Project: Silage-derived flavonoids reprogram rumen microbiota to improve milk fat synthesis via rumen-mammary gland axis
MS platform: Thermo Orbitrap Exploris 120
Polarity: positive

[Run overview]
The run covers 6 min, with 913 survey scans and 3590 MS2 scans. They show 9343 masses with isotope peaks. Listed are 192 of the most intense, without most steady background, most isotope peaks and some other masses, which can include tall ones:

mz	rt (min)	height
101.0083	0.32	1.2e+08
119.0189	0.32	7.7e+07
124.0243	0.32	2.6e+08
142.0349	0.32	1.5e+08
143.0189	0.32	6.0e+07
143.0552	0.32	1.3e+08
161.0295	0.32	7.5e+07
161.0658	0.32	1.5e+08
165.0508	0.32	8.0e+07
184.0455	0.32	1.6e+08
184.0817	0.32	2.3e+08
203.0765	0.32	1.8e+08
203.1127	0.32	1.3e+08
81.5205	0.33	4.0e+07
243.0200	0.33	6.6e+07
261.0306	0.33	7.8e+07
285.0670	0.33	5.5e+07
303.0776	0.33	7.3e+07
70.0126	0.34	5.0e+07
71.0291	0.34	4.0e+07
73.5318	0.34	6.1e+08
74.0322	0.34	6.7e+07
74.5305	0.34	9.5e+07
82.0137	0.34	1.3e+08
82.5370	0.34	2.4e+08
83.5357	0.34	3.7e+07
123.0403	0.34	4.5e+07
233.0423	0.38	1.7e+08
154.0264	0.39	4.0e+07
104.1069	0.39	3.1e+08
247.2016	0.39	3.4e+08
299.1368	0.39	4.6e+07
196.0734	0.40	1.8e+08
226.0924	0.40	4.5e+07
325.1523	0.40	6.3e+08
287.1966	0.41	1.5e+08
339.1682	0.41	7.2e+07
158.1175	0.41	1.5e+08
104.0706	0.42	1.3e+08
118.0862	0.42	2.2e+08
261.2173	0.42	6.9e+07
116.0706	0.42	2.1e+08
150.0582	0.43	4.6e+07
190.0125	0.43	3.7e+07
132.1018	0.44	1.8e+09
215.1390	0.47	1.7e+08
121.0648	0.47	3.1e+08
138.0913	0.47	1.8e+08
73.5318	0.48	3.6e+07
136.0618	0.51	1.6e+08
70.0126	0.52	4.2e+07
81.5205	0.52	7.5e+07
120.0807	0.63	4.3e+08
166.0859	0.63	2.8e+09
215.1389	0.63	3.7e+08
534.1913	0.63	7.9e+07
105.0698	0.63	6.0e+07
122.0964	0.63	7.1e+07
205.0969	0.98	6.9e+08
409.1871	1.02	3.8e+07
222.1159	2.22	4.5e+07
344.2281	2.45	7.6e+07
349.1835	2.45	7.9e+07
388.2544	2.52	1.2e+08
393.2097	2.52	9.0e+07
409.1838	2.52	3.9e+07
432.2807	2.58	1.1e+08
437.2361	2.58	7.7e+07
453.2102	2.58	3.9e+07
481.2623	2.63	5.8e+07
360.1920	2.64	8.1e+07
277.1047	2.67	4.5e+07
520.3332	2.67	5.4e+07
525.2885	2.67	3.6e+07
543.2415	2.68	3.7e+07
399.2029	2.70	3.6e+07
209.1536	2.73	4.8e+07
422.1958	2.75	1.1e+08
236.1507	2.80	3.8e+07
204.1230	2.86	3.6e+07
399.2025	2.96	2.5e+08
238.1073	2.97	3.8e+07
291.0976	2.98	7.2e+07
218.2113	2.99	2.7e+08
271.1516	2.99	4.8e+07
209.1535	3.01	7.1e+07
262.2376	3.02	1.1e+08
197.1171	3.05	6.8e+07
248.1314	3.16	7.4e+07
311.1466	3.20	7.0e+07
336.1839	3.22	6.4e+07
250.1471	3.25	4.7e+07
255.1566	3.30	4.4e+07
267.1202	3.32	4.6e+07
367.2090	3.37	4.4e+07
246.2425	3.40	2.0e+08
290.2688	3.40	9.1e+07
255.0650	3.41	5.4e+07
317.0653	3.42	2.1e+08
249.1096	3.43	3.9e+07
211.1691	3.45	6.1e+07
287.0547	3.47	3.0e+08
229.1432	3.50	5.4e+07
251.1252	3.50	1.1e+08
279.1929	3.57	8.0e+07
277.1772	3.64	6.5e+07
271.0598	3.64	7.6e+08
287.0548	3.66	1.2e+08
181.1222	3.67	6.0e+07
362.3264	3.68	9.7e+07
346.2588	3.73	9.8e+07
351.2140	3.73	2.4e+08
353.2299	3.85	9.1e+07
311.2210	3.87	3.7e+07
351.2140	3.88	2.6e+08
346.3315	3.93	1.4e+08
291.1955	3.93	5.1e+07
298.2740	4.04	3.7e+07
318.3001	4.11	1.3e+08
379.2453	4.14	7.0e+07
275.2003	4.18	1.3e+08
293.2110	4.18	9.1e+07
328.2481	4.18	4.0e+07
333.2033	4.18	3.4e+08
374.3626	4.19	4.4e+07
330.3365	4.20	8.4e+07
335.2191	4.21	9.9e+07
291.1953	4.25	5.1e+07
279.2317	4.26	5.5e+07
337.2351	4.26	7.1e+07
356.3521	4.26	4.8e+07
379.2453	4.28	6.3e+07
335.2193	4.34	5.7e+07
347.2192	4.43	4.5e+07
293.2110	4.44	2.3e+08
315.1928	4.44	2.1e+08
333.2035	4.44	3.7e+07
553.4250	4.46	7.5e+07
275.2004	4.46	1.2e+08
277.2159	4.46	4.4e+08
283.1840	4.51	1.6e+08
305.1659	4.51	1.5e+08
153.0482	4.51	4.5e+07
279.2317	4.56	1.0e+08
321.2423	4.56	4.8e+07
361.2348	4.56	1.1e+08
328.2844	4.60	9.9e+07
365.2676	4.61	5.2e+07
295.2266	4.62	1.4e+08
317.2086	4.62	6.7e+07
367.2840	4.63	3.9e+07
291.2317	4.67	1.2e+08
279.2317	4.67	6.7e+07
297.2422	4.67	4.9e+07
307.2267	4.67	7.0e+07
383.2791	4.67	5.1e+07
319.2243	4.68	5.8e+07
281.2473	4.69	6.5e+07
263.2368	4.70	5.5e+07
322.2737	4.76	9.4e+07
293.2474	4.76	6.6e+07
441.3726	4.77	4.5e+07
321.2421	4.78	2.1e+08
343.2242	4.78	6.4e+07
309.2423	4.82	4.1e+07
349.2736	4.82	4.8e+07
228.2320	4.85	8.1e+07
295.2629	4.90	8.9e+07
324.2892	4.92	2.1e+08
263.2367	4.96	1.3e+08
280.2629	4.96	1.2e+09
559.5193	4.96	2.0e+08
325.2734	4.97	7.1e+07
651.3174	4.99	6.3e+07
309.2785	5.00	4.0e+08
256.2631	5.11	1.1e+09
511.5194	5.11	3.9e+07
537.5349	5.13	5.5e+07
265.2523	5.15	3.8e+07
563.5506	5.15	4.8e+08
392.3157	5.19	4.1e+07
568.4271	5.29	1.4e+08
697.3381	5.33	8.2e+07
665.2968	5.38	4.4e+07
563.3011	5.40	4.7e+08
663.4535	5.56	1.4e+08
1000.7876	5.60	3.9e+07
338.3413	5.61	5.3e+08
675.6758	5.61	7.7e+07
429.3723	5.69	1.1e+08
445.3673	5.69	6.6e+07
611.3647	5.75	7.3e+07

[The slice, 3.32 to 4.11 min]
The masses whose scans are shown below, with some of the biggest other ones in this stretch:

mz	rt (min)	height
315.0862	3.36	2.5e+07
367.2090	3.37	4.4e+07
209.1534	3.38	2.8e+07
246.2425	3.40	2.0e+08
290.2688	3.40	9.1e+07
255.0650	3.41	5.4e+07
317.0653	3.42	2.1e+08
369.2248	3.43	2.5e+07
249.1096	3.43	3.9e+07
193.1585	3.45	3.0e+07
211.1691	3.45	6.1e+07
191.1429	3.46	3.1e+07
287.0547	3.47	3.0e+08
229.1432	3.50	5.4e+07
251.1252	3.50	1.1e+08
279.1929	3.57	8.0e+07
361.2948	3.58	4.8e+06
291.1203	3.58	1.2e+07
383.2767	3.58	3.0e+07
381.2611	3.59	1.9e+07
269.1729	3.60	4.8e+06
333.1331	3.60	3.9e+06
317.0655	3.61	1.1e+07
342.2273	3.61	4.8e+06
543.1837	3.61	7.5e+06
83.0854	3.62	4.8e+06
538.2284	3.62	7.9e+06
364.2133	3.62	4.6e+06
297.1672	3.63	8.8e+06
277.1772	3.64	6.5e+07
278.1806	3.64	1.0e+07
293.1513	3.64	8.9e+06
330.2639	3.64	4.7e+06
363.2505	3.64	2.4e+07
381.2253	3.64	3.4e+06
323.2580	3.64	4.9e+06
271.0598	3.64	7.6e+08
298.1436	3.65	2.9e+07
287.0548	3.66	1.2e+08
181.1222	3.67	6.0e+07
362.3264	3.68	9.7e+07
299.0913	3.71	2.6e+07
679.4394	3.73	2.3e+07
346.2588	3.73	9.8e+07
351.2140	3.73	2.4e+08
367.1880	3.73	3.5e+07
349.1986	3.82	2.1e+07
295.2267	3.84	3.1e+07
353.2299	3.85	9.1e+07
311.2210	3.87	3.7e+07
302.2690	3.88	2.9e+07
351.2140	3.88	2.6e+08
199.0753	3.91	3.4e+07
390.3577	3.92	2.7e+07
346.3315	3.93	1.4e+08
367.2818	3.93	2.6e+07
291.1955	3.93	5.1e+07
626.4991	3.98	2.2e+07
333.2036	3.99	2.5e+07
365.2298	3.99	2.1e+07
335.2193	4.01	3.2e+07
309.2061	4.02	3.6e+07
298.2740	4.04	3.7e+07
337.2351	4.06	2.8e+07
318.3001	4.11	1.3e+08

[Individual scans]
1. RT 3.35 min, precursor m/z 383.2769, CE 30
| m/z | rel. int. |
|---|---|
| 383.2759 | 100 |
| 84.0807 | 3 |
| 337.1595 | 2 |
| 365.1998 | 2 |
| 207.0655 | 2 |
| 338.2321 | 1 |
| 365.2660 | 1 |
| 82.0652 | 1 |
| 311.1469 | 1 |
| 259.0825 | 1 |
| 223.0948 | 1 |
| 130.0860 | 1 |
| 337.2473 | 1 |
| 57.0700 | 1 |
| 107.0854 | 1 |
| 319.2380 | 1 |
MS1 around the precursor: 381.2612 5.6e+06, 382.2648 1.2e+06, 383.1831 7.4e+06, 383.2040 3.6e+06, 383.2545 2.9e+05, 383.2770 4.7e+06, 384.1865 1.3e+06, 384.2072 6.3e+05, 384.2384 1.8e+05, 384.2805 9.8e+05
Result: Mass differences fit H2O to 365.2660. Low-mass fragments fit 130.0860 C6H12NO2+, 107.0854 C8H11+, 84.0807 C5H10N+, 82.0652 C5H8N+, 57.0700 C4H9+. Often a marker: 84.0807 (lysine or pipecolate immonium); isomers are possible. The spectrum may be mixed.

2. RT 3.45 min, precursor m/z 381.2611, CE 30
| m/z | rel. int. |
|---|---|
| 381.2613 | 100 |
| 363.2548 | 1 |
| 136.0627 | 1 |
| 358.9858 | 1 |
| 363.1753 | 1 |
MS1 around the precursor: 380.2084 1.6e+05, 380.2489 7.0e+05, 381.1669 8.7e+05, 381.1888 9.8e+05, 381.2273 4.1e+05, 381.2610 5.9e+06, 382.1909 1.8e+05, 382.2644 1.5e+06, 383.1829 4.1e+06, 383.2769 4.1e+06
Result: Tentative composition C20H38NaO5+. A better scan would help confirm this.

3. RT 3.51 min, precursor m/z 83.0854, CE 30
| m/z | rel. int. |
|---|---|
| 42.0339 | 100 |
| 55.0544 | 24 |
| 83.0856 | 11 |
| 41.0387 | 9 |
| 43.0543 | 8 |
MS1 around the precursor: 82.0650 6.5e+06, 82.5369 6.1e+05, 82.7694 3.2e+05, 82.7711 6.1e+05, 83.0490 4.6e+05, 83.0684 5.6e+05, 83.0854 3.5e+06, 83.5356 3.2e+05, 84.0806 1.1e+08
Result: Assigned product ions: 55.0544 C4H7+, 43.0543 C3H7+, 41.0387 C3H5+. Composition C6H11+; not identified further. Much of the strong signal is not assigned to this ion. The spectrum may be mixed.

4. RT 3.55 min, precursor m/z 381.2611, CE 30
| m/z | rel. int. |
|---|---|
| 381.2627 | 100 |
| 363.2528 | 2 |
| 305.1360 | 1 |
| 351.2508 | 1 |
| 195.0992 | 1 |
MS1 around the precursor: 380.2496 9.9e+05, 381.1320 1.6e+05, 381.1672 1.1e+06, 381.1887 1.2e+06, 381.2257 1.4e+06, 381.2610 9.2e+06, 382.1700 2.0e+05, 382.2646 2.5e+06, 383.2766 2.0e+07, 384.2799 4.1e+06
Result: Mass differences fit CH2O to 351.2508. Assigned ions: 351.2508 C19H36NaO4+, 195.0992 C9H16NaO3+. Tentative composition C20H38NaO5+.

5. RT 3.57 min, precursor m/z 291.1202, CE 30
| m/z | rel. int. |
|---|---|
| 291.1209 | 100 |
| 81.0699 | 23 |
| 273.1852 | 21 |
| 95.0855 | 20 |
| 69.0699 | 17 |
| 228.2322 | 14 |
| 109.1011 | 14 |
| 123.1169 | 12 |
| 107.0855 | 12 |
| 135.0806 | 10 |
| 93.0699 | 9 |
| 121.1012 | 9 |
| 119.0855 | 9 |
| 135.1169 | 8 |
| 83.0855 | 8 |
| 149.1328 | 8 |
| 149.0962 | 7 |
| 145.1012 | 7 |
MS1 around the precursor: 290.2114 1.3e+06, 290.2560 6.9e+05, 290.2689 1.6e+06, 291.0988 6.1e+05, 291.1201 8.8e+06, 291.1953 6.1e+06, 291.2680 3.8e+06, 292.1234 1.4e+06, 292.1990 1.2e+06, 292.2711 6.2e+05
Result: Fragment formulas: 95.0855 C7H11+, 81.0699 C6H9+, 69.0699 C5H9+. Ion C14H20NaO5+, likely [M+Na]+ of C14H20O5; structure open. Confidence 0.78. The spectrum may be mixed.

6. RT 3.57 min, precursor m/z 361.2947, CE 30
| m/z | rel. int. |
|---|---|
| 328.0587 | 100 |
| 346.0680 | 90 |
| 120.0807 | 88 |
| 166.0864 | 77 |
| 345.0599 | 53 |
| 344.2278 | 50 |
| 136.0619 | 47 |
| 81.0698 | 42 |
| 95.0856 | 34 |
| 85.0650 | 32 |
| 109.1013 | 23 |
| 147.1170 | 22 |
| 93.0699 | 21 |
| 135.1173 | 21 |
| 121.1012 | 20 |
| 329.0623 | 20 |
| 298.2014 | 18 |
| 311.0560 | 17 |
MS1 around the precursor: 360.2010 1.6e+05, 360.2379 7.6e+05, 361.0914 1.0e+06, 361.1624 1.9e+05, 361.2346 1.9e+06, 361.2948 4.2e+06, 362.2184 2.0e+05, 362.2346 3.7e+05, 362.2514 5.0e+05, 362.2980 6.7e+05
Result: Low-mass fragments fit 136.0619 C5H6N5+, 120.0807 C8H10N+, 95.0856 C7H11+, 85.0650 C5H9O+, 81.0698 C6H9+. Often a marker: 136.0619 (protonated adenine), 120.0807 (phenylalanine immonium); isomers are possible.

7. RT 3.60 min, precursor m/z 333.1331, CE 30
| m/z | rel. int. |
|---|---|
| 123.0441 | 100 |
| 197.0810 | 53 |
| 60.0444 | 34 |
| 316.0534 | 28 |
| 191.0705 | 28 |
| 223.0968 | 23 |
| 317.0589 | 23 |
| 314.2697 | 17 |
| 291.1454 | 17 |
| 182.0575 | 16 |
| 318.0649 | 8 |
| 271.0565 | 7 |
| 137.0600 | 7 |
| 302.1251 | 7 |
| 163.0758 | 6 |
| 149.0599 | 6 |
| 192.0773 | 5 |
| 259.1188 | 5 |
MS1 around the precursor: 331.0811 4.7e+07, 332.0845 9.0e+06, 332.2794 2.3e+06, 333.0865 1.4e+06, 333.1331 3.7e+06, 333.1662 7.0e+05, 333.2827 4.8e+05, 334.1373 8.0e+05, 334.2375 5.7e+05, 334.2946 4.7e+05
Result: Assigned ions: 197.0810 C10H13O4+, 191.0705 C11H11O3+, 123.0441 C7H7O2+. Ion C18H21O6+, likely [M+H]+ of C18H20O6; structure open. Confidence 0.94. Likely class: Isoflavonoids.
Possible structures for C18H20O6 [M+H]+ (probability):
  5'-Hydroxy-3'-methoxysativan, COc1c(O)cc(C2COc3cc(O)ccc3C2)c(OC)c1OC (0.09)
  Lonchocarpan, COc1cc(O)c(OC)c(OC)c1C1COc2cc(O)ccc2C1 (0.08)
  COc1cc(C2COc3cc(O)ccc3C2)c(O)c(OC)c1OC (0.06)
  COc1cc(O)c(C2COc3cc(O)ccc3C2)c(OC)c1OC (in silico) (0.04)
  other (0.73)

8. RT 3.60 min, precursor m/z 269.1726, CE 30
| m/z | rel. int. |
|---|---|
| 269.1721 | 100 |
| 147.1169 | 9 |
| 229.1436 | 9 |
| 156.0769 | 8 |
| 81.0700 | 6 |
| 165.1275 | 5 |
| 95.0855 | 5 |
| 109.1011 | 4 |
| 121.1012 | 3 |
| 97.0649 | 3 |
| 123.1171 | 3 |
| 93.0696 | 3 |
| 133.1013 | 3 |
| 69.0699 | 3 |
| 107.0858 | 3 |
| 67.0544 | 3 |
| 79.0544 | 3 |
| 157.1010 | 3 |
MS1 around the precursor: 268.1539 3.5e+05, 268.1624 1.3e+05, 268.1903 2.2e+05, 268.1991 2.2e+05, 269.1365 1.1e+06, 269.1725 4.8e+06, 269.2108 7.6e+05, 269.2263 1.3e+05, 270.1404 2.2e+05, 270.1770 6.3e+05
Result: Low-mass fragments fit 156.0769 C6H10N3O2+, 93.0696 C7H9+, 69.0699 C5H9+, 67.0544 C5H7+.

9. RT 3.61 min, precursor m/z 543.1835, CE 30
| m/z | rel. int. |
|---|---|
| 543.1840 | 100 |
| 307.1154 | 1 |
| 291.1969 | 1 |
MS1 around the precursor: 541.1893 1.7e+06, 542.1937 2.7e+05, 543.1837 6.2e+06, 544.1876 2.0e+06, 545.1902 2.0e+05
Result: Composition C26H32NaO11+; not identified further. Confidence 0.95.

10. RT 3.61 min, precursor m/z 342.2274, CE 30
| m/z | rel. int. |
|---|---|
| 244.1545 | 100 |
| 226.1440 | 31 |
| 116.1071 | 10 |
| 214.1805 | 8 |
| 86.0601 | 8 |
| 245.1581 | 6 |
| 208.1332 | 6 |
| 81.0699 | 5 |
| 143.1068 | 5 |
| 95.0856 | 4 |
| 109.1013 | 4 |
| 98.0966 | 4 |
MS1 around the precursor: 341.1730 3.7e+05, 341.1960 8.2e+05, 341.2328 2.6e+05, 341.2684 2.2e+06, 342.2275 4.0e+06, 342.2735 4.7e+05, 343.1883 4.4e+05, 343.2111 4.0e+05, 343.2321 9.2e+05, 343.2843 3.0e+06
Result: Fragments: 244.1545 C12H22NO4+, 226.1440 C12H20NO3+, 214.1805 C12H24NO2+, 116.1071 C6H14NO+. Tentative composition C18H32NO5+. Confidence 0.82.

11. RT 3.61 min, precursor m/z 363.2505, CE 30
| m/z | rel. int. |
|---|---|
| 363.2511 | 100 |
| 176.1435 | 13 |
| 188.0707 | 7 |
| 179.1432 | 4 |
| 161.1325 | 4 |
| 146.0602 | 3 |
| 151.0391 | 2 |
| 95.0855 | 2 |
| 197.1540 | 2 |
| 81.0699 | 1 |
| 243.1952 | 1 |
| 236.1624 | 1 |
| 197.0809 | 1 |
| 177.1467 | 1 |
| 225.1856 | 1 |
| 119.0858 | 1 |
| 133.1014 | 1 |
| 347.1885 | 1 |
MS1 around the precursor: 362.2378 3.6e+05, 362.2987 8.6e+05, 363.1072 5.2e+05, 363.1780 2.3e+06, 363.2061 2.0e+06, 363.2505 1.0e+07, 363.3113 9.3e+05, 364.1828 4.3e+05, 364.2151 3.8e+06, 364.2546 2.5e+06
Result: Tentative composition C20H36NaO4+. This ion alone may not settle the call.

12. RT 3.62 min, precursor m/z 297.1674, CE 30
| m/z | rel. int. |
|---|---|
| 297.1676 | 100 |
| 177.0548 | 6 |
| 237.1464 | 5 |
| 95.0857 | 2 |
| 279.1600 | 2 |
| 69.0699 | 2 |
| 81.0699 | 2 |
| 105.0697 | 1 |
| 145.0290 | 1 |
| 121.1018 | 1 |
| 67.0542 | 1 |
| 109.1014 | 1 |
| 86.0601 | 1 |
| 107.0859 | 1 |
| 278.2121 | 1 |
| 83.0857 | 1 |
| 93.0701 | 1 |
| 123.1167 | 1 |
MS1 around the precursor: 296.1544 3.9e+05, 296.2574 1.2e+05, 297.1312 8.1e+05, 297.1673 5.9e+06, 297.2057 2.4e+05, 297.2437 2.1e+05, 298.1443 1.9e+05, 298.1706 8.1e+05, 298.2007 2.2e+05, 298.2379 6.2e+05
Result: Mass differences fit C2H4O2 to 237.1464. Composition C14H26NaO5+; not identified further. This ion alone may not settle the call. Confidence 0.98.

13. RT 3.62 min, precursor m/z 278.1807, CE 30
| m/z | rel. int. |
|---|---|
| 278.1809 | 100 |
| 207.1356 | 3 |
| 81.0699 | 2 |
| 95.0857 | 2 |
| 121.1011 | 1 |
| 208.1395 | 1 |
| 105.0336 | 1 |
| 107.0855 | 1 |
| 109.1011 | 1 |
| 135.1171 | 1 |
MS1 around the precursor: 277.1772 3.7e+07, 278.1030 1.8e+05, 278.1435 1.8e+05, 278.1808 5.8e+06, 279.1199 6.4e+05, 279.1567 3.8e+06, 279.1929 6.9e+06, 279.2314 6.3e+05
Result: Tentative composition C15H26NaO3+. The selected precursor is its M+1 isotope peak. Confidence 0.73.

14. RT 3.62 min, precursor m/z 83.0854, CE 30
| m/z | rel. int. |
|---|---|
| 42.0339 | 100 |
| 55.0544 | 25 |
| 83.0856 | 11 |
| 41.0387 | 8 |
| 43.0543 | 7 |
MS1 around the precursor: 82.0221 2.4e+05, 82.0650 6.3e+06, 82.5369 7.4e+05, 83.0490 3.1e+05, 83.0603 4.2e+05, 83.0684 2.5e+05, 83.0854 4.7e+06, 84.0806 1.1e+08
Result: Mass differences fit C2H4 to 55.0544. Fragments: 55.0544 C4H7+, 43.0543 C3H7+, 41.0387 C3H5+. Composition C6H11+; not identified further. Much of the strong signal is not assigned to this ion.

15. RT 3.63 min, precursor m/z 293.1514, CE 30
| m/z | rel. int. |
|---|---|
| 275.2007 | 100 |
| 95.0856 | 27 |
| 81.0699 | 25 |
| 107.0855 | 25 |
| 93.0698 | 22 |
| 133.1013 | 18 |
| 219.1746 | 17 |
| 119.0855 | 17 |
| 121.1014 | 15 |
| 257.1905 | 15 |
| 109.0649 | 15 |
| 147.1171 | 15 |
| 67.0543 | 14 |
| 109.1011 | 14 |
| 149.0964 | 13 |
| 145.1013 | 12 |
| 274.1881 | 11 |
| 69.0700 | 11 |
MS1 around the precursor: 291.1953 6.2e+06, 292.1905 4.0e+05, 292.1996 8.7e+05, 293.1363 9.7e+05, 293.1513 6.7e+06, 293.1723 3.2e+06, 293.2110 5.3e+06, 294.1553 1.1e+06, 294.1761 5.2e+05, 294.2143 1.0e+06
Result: Low-mass fragments fit 133.1013 C10H13+, 107.0855 C8H11+, 95.0856 C7H11+, 93.0698 C7H9+, 81.0699 C6H9+. The spectrum may be mixed.

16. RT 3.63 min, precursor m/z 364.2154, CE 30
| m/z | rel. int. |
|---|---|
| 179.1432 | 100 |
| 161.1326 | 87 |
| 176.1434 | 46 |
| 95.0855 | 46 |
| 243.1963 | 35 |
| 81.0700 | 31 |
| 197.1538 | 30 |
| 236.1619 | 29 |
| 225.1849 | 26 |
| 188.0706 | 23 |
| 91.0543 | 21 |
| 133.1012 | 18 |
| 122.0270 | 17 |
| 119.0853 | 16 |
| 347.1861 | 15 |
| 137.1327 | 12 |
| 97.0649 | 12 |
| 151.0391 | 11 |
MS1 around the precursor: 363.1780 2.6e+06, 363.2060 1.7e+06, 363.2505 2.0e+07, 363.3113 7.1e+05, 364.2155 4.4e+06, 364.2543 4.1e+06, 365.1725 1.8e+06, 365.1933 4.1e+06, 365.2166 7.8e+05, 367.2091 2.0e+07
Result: Assigned product ions: 179.1432 C12H19O+, 176.1434 C12H18N+, 161.1326 C12H17+, 95.0855 C7H11+. Tentative composition C17H34NO5S+. Confidence 0.70. The spectrum may be mixed.

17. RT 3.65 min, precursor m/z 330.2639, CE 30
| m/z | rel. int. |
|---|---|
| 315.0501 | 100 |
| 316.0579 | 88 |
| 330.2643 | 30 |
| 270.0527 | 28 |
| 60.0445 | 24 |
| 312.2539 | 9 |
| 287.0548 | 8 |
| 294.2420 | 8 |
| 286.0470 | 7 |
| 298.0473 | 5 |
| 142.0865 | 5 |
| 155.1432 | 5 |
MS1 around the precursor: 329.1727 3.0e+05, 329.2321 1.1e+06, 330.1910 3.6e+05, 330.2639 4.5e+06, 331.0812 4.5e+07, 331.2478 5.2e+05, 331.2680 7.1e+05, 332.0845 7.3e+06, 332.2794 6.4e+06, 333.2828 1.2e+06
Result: Peaks explained: 312.2539 C18H34NO3+, 294.2420 C18H32NO2+, 155.1432 C10H19O+, 142.0865 C7H12NO2+, 60.0445 C2H6NO+. Tentative composition C18H36NO4+. Much of the strong signal is not assigned to this ion.

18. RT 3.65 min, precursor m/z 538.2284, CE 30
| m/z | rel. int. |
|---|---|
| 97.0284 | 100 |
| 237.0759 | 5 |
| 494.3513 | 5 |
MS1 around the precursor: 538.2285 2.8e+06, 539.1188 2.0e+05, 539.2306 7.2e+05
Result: Assigned ions: 237.0759 C12H13O5+, 97.0284 C5H5O2+. Ion C26H36NO11+, likely [M+NH4]+ of C26H32O11; structure open. Confidence 0.99. Likely class: Organooxygen compounds.
Possible structures for C26H32O11 [M+NH4]+ (probability):
  O=C(OCC1(O)COC(OC2C(OCCc3ccccc3)OC(CO)C(O)C2O)C1O)c1ccccc1 (in silico) (0.07)
  O=C(OCC1(O)COC(OCC2OC(OCCc3ccccc3)C(O)C(O)C2O)C1O)c1ccccc1 (in silico) (0.04)
  other (0.89)

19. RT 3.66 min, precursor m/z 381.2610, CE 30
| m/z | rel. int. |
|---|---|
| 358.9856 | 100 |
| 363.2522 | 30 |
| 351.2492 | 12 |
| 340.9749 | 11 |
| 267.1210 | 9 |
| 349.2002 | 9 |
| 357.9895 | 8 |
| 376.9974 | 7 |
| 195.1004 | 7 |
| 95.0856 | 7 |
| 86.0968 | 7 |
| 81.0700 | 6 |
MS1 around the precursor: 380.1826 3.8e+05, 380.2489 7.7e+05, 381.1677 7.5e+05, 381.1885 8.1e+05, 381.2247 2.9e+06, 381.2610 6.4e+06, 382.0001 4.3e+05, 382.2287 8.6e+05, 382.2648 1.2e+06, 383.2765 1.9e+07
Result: Low-mass fragments fit 95.0856 C7H11+, 86.0968 C5H12N+, 81.0700 C6H9+.

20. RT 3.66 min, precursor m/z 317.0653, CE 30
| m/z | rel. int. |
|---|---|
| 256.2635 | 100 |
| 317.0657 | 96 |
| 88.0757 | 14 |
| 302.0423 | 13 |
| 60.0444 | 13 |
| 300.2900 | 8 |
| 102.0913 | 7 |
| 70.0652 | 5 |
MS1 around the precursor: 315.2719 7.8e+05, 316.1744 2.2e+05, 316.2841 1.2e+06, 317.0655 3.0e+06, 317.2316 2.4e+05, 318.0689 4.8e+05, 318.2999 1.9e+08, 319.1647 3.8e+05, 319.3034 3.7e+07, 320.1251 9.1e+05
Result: Composition C16H13O7+; not identified further. A better scan would help confirm this. Much of the strong signal is not assigned to this ion.

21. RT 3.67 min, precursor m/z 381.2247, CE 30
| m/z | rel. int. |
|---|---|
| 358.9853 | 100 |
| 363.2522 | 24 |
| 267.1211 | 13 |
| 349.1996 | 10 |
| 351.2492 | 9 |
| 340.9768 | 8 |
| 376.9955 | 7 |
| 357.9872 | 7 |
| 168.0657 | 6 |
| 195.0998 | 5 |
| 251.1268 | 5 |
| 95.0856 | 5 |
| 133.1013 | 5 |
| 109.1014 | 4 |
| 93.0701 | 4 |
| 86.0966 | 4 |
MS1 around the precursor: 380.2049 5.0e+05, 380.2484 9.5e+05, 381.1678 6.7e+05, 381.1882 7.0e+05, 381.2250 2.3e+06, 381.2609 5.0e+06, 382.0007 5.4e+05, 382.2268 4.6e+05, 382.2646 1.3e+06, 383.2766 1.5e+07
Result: Low-mass fragments fit 168.0657 C8H10NO3+, 95.0856 C7H11+. The spectrum may be mixed.

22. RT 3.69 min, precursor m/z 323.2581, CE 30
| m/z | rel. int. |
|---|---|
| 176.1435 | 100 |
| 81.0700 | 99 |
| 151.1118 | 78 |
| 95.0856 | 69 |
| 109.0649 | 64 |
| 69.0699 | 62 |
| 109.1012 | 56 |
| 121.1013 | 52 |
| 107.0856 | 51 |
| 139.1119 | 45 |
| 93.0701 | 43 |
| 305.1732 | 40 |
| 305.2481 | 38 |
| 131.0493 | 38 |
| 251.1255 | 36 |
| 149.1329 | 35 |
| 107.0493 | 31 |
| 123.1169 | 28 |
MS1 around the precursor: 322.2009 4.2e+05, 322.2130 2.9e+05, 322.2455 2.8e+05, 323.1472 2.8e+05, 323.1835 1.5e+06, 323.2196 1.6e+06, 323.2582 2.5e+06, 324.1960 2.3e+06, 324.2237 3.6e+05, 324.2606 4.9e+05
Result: Mass differences fit H2O to 305.2481. Fragment formulas: 151.1118 C10H15O+, 109.1012 C8H13+, 109.0649 C7H9O+, 95.0856 C7H11+, 81.0700 C6H9+, 69.0699 C5H9+. Composition C20H35O3+; not identified further. Confidence 0.99. The spectrum may be mixed.

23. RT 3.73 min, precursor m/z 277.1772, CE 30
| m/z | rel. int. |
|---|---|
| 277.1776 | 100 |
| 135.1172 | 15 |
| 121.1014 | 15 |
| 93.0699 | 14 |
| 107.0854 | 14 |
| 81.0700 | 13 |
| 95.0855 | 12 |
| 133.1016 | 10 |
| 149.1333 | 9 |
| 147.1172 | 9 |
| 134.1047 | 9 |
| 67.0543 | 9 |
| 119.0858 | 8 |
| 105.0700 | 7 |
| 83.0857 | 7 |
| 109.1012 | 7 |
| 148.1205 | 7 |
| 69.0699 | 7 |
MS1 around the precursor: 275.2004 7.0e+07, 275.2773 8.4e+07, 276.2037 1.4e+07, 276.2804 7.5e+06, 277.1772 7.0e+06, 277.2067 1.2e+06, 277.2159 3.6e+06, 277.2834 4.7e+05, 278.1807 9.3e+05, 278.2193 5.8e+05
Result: Tentative composition C15H26NaO3+. A better scan would help confirm this. Confidence 0.73.

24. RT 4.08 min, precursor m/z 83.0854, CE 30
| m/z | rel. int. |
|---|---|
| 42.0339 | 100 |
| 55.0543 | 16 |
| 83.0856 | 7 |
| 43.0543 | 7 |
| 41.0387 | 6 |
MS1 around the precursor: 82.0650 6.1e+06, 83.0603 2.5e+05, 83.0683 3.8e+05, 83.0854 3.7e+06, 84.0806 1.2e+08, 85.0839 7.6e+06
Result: Mass differences fit C2H4 to 55.0543. Fragment formulas: 55.0543 C4H7+, 43.0543 C3H7+, 41.0387 C3H5+. Composition C6H11+; not identified further. Much of the strong signal is not assigned to this ion.

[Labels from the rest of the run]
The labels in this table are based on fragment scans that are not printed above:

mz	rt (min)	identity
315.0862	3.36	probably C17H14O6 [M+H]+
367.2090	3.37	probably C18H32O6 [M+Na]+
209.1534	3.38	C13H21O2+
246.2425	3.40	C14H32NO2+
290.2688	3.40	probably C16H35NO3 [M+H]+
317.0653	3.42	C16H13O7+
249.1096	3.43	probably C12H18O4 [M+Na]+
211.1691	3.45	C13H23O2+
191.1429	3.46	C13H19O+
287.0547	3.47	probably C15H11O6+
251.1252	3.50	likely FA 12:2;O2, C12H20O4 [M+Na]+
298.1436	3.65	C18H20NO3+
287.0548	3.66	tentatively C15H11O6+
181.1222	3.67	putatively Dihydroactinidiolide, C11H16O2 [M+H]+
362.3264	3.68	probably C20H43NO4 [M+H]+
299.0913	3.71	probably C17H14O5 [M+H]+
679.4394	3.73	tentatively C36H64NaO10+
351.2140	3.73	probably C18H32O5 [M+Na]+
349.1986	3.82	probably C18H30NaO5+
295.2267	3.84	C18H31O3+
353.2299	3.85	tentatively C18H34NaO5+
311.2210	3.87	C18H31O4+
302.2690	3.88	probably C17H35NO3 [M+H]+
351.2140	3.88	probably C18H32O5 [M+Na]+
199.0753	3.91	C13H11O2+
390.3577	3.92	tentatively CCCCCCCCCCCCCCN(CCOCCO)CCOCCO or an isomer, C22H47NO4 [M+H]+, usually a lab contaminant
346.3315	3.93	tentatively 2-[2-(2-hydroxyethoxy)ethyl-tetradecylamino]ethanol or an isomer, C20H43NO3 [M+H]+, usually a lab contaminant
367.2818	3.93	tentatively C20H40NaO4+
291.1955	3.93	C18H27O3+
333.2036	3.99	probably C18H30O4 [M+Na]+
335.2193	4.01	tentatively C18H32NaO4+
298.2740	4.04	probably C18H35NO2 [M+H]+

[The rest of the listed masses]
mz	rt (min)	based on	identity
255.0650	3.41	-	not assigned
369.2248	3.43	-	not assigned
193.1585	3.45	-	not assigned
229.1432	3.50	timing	probably [M+H]+ of the molecule that gives 251.1252 (likely FA 12:2;O2)
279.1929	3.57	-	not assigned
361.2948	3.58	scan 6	not assigned
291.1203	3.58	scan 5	probably C14H20O5 [M+Na]+ (the spectrum may be mixed)
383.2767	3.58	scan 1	not assigned
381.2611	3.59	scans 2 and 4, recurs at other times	tentatively C20H38NaO5+ (perhaps background, or a peak's tail)
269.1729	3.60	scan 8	not assigned
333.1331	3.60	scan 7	probably C18H20O6 [M+H]+
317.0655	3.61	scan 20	probably C16H13O7+ (the spectrum may be mixed)
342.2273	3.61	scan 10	tentatively C18H32NO5+
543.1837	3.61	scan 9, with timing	probably [M+Na]+ of the molecule that gives 538.2284 (C26H32O11)
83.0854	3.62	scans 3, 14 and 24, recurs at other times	probably C6H11+ (the spectrum may be mixed) (perhaps background, or a peak's tail)
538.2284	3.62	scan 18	probably C26H32O11 [M+NH4]+
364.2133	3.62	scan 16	tentatively C17H34NO5S+ (the spectrum may be mixed)
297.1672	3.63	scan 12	probably C14H26NaO5+
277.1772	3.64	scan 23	tentatively C15H26NaO3+
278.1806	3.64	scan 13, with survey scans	probably an isotope peak of 277.1772
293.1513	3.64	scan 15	not assigned
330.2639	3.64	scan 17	tentatively C18H36NO4+ (the spectrum may be mixed)
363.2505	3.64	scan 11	tentatively C20H36NaO4+
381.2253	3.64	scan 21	not assigned
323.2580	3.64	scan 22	C20H35O3+ (the spectrum may be mixed)
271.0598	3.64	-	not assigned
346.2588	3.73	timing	probably [M+NH4]+ of the molecule that gives 351.2140 (C18H32O5)
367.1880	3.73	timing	probably [M+K]+ of the molecule that gives 351.2140 (C18H32O5)
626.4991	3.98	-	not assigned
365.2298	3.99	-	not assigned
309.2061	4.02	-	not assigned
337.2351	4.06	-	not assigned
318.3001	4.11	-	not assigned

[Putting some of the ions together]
- At 3.50 min, 2 masses probably come from one molecule, likely FA 12:2;O2 (C12H20O4): 251.1252 [M+Na]+ and 229.1432 [M+H]+.
- At 3.62 min, 2 masses probably come from one molecule, C26H32O11: 538.2284 [M+NH4]+ and 543.1837 [M+Na]+.
- At 3.73 min, 3 masses probably come from one molecule, C18H32O5: 351.2140 [M+Na]+, 346.2588 [M+NH4]+ and 367.1880 [M+K]+.